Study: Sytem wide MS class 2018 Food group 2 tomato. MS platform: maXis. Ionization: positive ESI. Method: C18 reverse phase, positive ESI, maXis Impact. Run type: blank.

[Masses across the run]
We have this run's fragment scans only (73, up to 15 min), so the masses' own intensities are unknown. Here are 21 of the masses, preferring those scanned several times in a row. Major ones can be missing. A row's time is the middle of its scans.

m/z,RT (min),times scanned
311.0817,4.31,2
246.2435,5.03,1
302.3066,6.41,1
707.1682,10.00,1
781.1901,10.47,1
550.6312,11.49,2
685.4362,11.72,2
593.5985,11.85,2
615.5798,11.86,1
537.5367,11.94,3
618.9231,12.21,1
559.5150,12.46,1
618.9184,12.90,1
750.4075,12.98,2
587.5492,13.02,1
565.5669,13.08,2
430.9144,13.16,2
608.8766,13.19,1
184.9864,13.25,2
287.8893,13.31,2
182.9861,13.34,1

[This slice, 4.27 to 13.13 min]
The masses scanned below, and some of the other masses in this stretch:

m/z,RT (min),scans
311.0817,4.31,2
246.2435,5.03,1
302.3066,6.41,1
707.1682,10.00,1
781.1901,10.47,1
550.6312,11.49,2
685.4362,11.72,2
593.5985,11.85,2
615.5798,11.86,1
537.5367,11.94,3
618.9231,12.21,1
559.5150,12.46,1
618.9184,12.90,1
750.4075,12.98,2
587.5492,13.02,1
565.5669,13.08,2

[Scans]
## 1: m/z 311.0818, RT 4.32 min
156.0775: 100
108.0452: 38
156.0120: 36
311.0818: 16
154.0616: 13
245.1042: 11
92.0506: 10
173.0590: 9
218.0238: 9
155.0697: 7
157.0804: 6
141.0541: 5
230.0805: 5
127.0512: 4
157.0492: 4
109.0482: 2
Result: [M+H]+ of C12H14N4O4S, probably Sulfadimethoxine, COc1cc(NS(=O)(=O)c2ccc(N)cc2)nc(OC)n1.
Possible structures for C12H14N4O4S [M+H]+ (probability):
- 79% Sulfadimethoxine, COc1cc(NS(=O)(=O)c2ccc(N)cc2)nc(OC)n1
- 9% sulphamoprine, COc1cc(OC)nc(NS(=O)(=O)c2ccc(N)cc2)n1
- 5% Sulfadoxine, COc1ncnc(NS(=O)(=O)c2ccc(N)cc2)c1OC
- 7% other
Assigned peaks:
- 92.0506 = C6H6N+ (*c1ccc(N)cc1)
- 108.0452 = C6H6NO+
- 141.0541 = C7H9O3+ loss of C5H6N4OS
- 154.0616 = C6H8N3O2+ (*Nc1cc(OC)nc(OC)n1)
- 155.0697 = C8H11O3+ loss of C4H4N4OS
- 156.0120 = C6H6NO2S+ (*S(=O)(=O)c1ccc(N)cc1)
- 156.0775 = C6H10N3O2+ (*Nc1cc(OC)nc(OC)n1)
- 218.0238 = C6H8N3O4S+ (*S(=O)(=O)Nc1cc(OC)nc(OC)n1)
- 245.1042 = C12H13N4O2+ loss of H2O2S
- 311.0818 = precursor

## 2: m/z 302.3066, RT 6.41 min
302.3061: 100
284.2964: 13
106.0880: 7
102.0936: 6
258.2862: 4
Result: C18H40NO2+; most likely C18H39NO2 as [M+H]+. No structure assigned.

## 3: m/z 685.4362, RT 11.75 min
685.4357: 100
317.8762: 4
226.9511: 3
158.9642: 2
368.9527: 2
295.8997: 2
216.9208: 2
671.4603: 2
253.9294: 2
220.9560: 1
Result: The ion is C42H63NaO4P+. Another ion of the same compound would help confirm this.

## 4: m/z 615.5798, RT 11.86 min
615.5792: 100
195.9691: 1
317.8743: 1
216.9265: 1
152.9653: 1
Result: The ion is C38H76N2NaO2+. Another ion of the same compound would help confirm this.

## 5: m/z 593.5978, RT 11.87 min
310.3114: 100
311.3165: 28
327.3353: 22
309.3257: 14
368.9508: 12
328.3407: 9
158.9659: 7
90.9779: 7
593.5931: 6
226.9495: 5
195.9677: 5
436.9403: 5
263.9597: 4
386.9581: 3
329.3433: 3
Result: [M+H]+ of C38H76N2O2; a weak lead is CCCCCCCCCCCCCCCCCC(=O)NCCNC(=O)CCCCCCCCCCCCCCCCC or something close to it. This scan alone may not settle the call.
Assigned peaks:
- 309.3257 = C20H41N2+
- 310.3114 = C20H40NO+
- 593.5931 = precursor

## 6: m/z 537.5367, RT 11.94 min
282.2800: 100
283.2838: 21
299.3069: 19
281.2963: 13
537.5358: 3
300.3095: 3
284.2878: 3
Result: [M+H]+ of C34H68N2O2; a weak lead is N-[2-(hexadecanoylamino)ethyl]hexadecanamide, CCCCCCCCCCCCCCCC(=O)NCCNC(=O)CCCCCCCCCCCCCCC or something close to it. Likely class: Fatty Acyls.
Assigned peaks:
- 281.2963 = C18H37N2+
- 282.2800 = C18H36NO+
- 299.3069 = C18H39N2O+
- 537.5358 = precursor

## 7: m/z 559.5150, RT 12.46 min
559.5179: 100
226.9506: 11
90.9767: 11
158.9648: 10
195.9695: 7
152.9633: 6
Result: Likely inorganic or metal-containing ion. This scan alone may not settle the call.

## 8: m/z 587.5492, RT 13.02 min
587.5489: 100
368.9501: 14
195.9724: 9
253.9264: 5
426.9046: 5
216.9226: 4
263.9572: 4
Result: Likely inorganic or metal-containing ion. This scan alone may not settle the call.

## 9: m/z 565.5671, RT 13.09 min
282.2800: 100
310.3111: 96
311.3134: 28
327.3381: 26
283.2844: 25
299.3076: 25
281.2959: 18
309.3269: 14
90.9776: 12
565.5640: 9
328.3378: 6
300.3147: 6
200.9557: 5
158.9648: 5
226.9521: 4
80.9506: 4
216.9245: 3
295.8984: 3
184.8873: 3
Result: Likely N-[2-(hexadecanoylamino)ethyl]octadecanamide, CCCCCCCCCCCCCCCCCC(=O)NCCNC(=O)CCCCCCCCCCCCCCC or a close isomer (C36H72N2O2, [M+H]+). Likely class: Fatty Acyls.
Assigned peaks:
- 281.2959 = C18H37N2+
- 282.2800 = C18H36NO+
- 299.3076 = C18H39N2O+
- 309.3269 = C20H41N2+
- 310.3111 = C20H40NO+
- 327.3381 = C20H43N2O+
- 565.5640 = precursor

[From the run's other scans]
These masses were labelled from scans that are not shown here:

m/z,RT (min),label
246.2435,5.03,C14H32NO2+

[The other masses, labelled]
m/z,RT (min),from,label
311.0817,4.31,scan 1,"likely Sulfadimethoxine, C12H14N4O4S [M+H]+, often an added standard"
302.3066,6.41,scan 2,probably C18H39NO2 [M+H]+
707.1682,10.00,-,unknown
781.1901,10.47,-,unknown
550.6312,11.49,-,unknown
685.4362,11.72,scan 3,probably C42H63NaO4P+
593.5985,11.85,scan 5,"tentatively CCCCCCCCCCCCCCCCCC(=O)NCCNC(=O)CCCCCCCCCCCCCCCCC or an isomer, C38H76N2O2 [M+H]+, usually a lab contaminant"
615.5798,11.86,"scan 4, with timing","probably [M+Na]+ of the molecule that gives 593.5985 (C38H76N2O2), usually a lab contaminant"
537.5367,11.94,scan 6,"tentatively N-[2-(hexadecanoylamino)ethyl]hexadecanamide or an isomer, C34H68N2O2 [M+H]+, usually a lab contaminant"
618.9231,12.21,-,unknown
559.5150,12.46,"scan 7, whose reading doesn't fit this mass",unknown
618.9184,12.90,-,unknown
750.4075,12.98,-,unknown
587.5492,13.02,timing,"probably [M+Na]+ of the molecule that gives 565.5669 (likely N-[2-(hexadecanoylamino)ethyl]octadecanamide or an isomer), usually a lab contaminant"
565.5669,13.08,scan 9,"likely N-[2-(hexadecanoylamino)ethyl]octadecanamide or an isomer, C36H72N2O2 [M+H]+, usually a lab contaminant"

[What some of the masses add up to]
- At 11.85 min, 2 masses probably come from one molecule, tentatively CCCCCCCCCCCCCCCCCC(=O)NCCNC(=O)CCCCCCCCCCCCCCCCC or an isomer (C38H76N2O2), usually a lab contaminant: 593.5985 [M+H]+ and 615.5798 [M+Na]+.
- At 13.08 min, 2 masses probably come from one molecule, likely N-[2-(hexadecanoylamino)ethyl]octadecanamide or an isomer (C36H72N2O2), usually a lab contaminant: 565.5669 [M+H]+ and 587.5492 [M+Na]+.